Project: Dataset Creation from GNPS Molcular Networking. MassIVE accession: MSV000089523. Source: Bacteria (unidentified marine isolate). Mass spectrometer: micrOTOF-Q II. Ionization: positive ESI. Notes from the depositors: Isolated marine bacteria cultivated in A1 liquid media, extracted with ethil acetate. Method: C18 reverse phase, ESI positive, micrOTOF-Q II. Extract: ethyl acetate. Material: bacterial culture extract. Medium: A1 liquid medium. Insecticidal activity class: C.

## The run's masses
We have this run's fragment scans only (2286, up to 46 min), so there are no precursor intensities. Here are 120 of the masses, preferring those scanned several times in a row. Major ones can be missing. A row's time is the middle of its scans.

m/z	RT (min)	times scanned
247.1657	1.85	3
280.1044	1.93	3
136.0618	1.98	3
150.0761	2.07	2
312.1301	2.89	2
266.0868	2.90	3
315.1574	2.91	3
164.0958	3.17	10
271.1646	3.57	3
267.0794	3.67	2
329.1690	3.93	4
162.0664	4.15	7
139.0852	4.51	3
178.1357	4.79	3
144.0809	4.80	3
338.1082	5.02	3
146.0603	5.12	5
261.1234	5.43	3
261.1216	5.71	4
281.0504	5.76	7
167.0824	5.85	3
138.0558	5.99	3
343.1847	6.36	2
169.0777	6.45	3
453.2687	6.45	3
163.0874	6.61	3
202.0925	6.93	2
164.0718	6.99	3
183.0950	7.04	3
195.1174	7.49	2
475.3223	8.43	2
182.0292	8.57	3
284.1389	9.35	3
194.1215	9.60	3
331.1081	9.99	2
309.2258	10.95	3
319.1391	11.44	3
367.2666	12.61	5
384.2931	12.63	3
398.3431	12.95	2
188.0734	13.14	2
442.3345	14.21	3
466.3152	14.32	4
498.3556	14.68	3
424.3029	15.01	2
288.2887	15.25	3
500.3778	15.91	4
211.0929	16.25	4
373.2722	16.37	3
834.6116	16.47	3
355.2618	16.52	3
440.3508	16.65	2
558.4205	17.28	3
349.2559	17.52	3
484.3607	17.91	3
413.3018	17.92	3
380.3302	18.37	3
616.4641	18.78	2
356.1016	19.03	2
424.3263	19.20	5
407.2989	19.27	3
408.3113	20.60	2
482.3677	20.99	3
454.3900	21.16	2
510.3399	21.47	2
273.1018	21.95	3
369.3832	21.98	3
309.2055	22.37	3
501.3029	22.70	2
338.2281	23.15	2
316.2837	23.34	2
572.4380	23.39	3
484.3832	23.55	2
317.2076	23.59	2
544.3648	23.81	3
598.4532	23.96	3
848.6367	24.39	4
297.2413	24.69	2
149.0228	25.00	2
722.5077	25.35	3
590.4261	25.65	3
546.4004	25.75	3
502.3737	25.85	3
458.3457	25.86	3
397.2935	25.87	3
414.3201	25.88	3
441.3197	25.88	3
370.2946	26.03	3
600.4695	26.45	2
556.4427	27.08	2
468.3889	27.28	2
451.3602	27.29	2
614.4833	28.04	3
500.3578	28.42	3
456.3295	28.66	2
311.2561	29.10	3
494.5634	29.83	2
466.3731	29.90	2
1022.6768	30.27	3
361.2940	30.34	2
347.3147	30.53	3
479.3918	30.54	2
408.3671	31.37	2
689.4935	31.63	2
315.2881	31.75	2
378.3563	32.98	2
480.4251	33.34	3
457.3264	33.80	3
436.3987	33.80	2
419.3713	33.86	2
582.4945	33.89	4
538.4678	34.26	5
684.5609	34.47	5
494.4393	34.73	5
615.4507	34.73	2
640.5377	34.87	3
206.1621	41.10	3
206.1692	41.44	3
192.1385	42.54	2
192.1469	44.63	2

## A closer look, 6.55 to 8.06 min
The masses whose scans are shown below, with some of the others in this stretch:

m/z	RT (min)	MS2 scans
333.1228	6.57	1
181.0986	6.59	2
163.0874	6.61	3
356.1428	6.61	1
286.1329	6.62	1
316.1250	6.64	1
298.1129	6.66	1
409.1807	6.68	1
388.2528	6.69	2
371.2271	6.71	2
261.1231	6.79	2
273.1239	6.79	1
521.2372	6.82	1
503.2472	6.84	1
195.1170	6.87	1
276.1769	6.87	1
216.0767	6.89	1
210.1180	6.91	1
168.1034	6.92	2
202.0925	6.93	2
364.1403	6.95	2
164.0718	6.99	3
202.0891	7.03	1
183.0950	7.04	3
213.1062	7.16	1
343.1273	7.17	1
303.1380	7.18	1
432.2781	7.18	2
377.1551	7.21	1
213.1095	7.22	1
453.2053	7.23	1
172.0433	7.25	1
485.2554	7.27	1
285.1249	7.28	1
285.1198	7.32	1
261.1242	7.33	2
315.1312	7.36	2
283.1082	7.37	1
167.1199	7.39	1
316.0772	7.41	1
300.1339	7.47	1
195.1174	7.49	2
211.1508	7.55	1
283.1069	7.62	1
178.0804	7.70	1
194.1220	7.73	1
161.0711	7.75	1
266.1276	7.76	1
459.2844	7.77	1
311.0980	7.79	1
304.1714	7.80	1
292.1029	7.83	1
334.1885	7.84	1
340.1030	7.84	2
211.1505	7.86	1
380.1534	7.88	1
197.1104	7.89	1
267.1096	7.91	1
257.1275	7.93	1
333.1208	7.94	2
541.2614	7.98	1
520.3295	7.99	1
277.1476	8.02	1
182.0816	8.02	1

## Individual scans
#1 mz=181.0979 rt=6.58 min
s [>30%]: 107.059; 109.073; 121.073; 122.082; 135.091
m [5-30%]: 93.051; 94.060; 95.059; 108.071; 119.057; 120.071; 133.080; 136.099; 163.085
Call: Best ion formula, uncertain: C9H13N2O2+. This ion alone may not settle the call.
Fragment ions:
  95.059: C5H7N2+ loss of C4H6O2
  107.059: C6H7N2+ loss of C3H6O2
  135.091: C8H11N2+ loss of CH2O2
  163.085: C9H11N2O+ loss of H2O

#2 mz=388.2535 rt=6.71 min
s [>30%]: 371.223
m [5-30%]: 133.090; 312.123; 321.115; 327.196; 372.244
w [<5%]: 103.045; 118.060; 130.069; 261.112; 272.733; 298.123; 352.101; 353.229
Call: [M+NH4]+ of C16H34O9, probably Octaethylene glycol, OCCOCCOCCOCCOCCOCCOCCOCCO. This scan alone may not settle the call.
Fragment ions:
  327.196: C14H31O8+ (piece *OCCOCCOCCOCCOCCOCCOCCO)
  371.223: C16H35O9+ loss of NH3
Chance of each structure for C16H34O9 [M+NH4]+:
  Octaethylene glycol, OCCOCCOCCOCCOCCOCCOCCOCCO 0.80
  none of these 0.20

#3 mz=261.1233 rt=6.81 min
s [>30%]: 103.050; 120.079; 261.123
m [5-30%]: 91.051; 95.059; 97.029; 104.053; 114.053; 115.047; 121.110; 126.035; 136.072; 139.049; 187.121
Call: C14H17N2O3+; most likely C14H16N2O3 as [M+H]+. No structure assigned. Class: Carboxylic acids and derivatives.
Fragment ions:
  91.051: C2H7N2O2+
  95.059: C5H7N2+
  97.029: C5H5O2+
  103.050: C3H7N2O2+
  114.053: C5H8NO2+
  120.079: C8H10N+
  139.049: C6H7N2O2+
  187.121: C12H15N2+ loss of C2H2O3
  261.123: precursor

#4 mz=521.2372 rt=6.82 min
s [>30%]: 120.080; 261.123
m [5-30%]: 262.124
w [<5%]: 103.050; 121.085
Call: Elutes with scan 3, and together they fit one molecule, C14H16N2O3, as [M+H]+ there and [2M+H]+ here. So this ion is probably C28H33N4O6+.
Fragment ions:
  120.080: C8H10N+
  261.123: C14H17N2O3+

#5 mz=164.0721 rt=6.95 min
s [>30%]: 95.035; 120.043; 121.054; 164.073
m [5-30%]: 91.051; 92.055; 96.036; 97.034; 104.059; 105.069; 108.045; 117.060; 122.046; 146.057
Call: C9H10NO2+; most likely C9H9NO2 as [M+H]+. No structure assigned.
Fragment ions:
  105.069: C8H9+ loss of CHNO2
  108.045: C6H6NO+ loss of C3H4O
  120.043: C7H6NO+ loss of C2H4O

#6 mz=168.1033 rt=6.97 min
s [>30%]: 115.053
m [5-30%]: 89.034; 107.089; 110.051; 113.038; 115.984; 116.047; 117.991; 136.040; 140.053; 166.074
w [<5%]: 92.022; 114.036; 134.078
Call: C9H14NO2+; most likely C9H13NO2 as [M+H]+. No structure assigned. This scan alone may not settle the call.
Fragment ions:
  115.053: C9H7+ loss of 2 H2O + NH3
  116.047: C8H6N+

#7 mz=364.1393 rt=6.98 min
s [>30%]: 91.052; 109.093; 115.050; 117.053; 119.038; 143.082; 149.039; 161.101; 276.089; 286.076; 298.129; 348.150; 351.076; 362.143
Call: By mass alone: 117.053 C5H9O3+.

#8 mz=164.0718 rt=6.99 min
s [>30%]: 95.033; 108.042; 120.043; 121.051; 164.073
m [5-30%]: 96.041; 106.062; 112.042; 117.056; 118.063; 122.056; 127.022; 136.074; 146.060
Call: C9H10NO2+; most likely C9H9NO2 as [M+H]+. No structure assigned. This scan alone may not settle the call.
Fragment ions:
  108.042: C6H6NO+ loss of C3H4O
  118.063: C8H8N+ loss of CH2O2
  120.043: C7H6NO+ loss of C2H4O
  136.074: C8H10NO+ loss of CO
  146.060: C9H8NO+ loss of H2O

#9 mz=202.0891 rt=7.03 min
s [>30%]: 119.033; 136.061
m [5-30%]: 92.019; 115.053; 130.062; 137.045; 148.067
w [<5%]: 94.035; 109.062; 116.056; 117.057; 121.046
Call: Best ion formula, uncertain: C9H16NO2S+. This scan alone may not settle the call. Some main peaks are unassigned, so the spectrum may be mixed.

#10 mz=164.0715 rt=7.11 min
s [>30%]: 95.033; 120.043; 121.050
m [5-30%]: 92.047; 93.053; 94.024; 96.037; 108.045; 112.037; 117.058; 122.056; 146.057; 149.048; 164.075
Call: C9H10NO2+; most likely C9H9NO2 as [M+H]+. No structure assigned.
Fragment ions:
  92.047: C6H6N+ loss of C3H4O2
  108.045: C6H6NO+ loss of C3H4O
  112.037: C5H6NO2+ loss of C4H4
  120.043: C7H6NO+ loss of C2H4O

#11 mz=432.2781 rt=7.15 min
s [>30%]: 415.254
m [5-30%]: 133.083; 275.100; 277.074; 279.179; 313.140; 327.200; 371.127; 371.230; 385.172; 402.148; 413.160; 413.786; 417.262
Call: [M+NH4]+ of C18H38O10; best candidate, uncertain: Nonaethylene glycol, OCCOCCOCCOCCOCCOCCOCCOCCOCCO. This scan alone may not settle the call.
Fragment ions:
  327.200: C14H31O8+
  415.254: C18H39O10+ loss of NH3
Chance of each structure for C18H38O10 [M+NH4]+:
  Nonaethylene glycol, OCCOCCOCCOCCOCCOCCOCCOCCOCCO 0.58
  none of these 0.42

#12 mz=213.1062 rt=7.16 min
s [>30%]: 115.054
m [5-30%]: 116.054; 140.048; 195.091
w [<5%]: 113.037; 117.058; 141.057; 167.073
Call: Ranked ion formulas (unconfirmed): C10H17N2OS+ 0.19.

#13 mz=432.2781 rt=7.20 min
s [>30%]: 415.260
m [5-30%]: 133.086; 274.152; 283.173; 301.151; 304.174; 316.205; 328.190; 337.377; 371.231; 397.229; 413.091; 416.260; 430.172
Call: Best ion formula, uncertain: C18H42NO10+. This scan alone may not settle the call. Some main peaks are unassigned, so the spectrum may be mixed.

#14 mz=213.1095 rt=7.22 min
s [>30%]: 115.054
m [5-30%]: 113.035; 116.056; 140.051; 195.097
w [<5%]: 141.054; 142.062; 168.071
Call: Ranked ion formulas (unconfirmed): C9H18NaO4+ 0.16.

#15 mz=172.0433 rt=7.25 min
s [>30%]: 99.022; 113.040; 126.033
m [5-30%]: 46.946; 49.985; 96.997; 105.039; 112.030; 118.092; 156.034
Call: Best ion formula, uncertain: C7H10NO2S+. Some main peaks are unassigned, so the spectrum may be mixed.

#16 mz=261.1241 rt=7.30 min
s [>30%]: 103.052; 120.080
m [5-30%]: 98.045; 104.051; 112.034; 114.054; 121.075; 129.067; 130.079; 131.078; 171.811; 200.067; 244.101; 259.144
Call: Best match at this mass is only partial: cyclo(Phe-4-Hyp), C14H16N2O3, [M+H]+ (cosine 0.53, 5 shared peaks). Ranked ion formulas (unconfirmed): C11H21N2O3S+ 0.16.

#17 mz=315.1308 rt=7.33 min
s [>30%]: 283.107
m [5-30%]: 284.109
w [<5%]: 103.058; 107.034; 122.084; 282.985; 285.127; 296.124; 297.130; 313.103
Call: Best ion formula, uncertain: C17H19N2O4+. This scan alone may not settle the call.
Fragment ions:
  283.107: C16H15N2O3+ loss of CH4O
Chance of each structure for C17H18N2O4 [M+H]+:
  DMCM, CCc1c(C(=O)OC)ncc2[nH]c3cc(OC)c(OC)cc3c12 0.27
  none of these 0.73

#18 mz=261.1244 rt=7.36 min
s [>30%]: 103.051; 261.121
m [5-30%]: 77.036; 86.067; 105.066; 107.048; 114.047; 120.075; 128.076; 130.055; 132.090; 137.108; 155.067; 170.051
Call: C14H17N2O3+; most likely C14H16N2O3 as [M+H]+. No structure assigned. This scan alone may not settle the call.
Fragment ions:
  103.051: C3H7N2O2+
  105.066: C3H9N2O2+
  107.048: C7H7O+
  137.108: C8H13N2+
  261.121: precursor

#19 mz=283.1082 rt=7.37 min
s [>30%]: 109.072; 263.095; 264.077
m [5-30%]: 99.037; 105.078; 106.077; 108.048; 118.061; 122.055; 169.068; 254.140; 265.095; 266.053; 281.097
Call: Appears at about the same time as scan 18, and together they fit one molecule, C14H16N2O3, as [M+H]+ there and [M+Na]+ here. The ion is then C14H16N2NaO3+.

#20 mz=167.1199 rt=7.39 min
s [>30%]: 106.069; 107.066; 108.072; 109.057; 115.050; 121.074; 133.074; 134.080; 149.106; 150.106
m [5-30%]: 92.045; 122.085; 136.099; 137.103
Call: Composition C9H15N2O+; not identified further. This scan alone may not settle the call. Some main peaks are unassigned, so the spectrum may be mixed.

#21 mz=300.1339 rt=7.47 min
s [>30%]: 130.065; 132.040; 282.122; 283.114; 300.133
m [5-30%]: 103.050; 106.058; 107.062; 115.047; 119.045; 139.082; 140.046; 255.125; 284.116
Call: C16H18N3O3+; most likely C16H17N3O3 as [M+H]+. No structure assigned.
Fragment ions:
  103.050: C3H7N2O2+
  107.062: C6H7N2+
  119.045: C3H7N2O3+
  130.065: C9H8N+
  132.040: C3H6N3O3+
  282.122: C16H16N3O2+ loss of H2O
  300.133: precursor
Chance of each structure for C16H17N3O3 [M+H]+:
  O=C1C2CC3(O)c4ccccc4NC3N2C(=O)C2CCCN12 0.48
  none of these 0.52

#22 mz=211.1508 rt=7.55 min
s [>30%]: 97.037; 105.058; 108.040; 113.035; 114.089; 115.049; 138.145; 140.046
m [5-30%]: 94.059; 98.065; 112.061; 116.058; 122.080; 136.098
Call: No annotation.

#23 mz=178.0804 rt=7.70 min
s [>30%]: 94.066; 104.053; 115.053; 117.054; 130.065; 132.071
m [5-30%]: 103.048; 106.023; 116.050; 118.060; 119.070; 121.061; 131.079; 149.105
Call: Losses from the precursor: C2H5NO2 to 103.048. By mass alone: 103.048 C3H7N2O2+.

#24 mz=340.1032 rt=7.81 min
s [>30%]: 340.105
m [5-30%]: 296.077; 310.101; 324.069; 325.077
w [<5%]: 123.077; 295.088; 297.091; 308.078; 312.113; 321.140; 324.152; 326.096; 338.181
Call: Losses from the precursor: CH4O to 308.078.

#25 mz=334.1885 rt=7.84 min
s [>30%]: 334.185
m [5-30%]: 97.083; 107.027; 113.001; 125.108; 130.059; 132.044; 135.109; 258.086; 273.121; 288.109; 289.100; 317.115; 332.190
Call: By mass alone: 125.108 C7H13N2+.

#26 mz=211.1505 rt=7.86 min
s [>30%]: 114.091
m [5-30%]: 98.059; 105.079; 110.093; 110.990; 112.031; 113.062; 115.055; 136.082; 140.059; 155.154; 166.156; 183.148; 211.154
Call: Unassigned.

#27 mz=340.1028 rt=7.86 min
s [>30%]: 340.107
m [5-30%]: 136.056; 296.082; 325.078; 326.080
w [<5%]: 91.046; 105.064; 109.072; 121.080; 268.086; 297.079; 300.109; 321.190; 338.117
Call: By mass alone: 105.064 C3H9N2O2+.

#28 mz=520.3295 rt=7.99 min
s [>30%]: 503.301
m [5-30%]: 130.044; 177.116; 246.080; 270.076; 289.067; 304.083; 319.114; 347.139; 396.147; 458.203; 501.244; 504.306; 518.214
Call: Losses from the precursor: NH3 to 503.301.

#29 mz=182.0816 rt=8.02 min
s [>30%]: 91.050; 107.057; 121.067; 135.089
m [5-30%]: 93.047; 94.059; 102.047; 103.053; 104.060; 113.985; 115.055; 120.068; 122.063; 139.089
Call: C9H12NO3+; most likely C9H11NO3 as [M+H]+. No structure assigned. Some main peaks are unassigned, so the spectrum may be mixed.

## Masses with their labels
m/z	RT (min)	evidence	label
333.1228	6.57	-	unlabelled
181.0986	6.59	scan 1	tentatively C9H13N2O2+
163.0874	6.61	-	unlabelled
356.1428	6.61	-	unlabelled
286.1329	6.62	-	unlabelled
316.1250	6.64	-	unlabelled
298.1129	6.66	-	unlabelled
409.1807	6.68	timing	probably [M+K]+ of the molecule that gives 388.2528 (likely Octaethylene glycol), usually a lab contaminant
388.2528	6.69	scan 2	likely Octaethylene glycol, C16H34O9 [M+NH4]+, usually a lab contaminant
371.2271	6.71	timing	probably [M+H]+ of the molecule that gives 388.2528 (likely Octaethylene glycol), usually a lab contaminant
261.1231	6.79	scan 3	probably C14H16N2O3 [M+H]+
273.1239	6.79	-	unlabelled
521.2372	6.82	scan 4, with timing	probably [2M+H]+ of the molecule that gives 261.1231 (C14H16N2O3)
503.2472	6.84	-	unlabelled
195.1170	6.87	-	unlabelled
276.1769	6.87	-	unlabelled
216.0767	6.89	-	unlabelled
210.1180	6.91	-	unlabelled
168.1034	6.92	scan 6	probably C9H13NO2 [M+H]+
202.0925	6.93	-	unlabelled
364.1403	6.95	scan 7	unlabelled
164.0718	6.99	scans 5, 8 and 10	probably C9H9NO2 [M+H]+
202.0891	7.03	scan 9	tentatively C9H16NO2S+ (the spectrum may be mixed)
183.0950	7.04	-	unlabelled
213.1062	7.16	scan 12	unlabelled
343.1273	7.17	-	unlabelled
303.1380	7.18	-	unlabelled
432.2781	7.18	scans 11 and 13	tentatively Nonaethylene glycol, C18H38O10 [M+NH4]+, usually a lab contaminant
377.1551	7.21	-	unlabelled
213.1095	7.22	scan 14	unlabelled
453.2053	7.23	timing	probably [M+K]+ of the molecule that gives 432.2781 (tentatively Nonaethylene glycol), usually a lab contaminant
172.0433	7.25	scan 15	tentatively C7H10NO2S+ (the spectrum may be mixed)
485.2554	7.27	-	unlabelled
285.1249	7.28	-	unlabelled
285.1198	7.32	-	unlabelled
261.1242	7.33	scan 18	probably C14H16N2O3 [M+H]+
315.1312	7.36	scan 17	tentatively C17H19N2O4+
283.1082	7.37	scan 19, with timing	probably [M+Na]+ of the molecule that gives 261.1242 (C14H16N2O3)
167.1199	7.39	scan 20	probably C9H15N2O+ (the spectrum may be mixed)
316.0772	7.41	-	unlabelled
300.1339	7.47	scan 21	probably C16H17N3O3 [M+H]+
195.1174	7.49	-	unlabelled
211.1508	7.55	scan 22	unlabelled
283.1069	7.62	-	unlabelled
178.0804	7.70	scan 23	unlabelled
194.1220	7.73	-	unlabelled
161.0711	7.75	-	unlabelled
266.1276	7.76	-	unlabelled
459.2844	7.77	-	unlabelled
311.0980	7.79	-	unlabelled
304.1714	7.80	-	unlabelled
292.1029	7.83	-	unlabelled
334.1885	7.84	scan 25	unlabelled
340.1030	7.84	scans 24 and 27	unlabelled
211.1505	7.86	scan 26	unlabelled
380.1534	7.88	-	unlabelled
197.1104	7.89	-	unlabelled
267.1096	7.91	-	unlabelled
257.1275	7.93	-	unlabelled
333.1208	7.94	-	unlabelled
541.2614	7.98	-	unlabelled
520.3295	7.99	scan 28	unlabelled
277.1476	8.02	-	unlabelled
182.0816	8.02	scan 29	probably C9H11NO3 [M+H]+ (the spectrum may be mixed)

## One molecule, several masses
- At 6.69 min, 3 masses probably come from one molecule, likely Octaethylene glycol (C16H34O9), usually a lab contaminant: 388.2528 [M+NH4]+, 371.2271 [M+H]+ and 409.1807 [M+K]+.
- At 6.79 min, 2 masses probably come from one molecule, C14H16N2O3: 261.1231 [M+H]+ and 521.2372 [2M+H]+.
- At 7.18 min, 2 masses probably come from one molecule, tentatively Nonaethylene glycol (C18H38O10), usually a lab contaminant: 432.2781 [M+NH4]+ and 453.2053 [M+K]+.
- At 7.33 min, 2 masses probably come from one molecule, C14H16N2O3: 261.1242 [M+H]+ and 283.1082 [M+Na]+.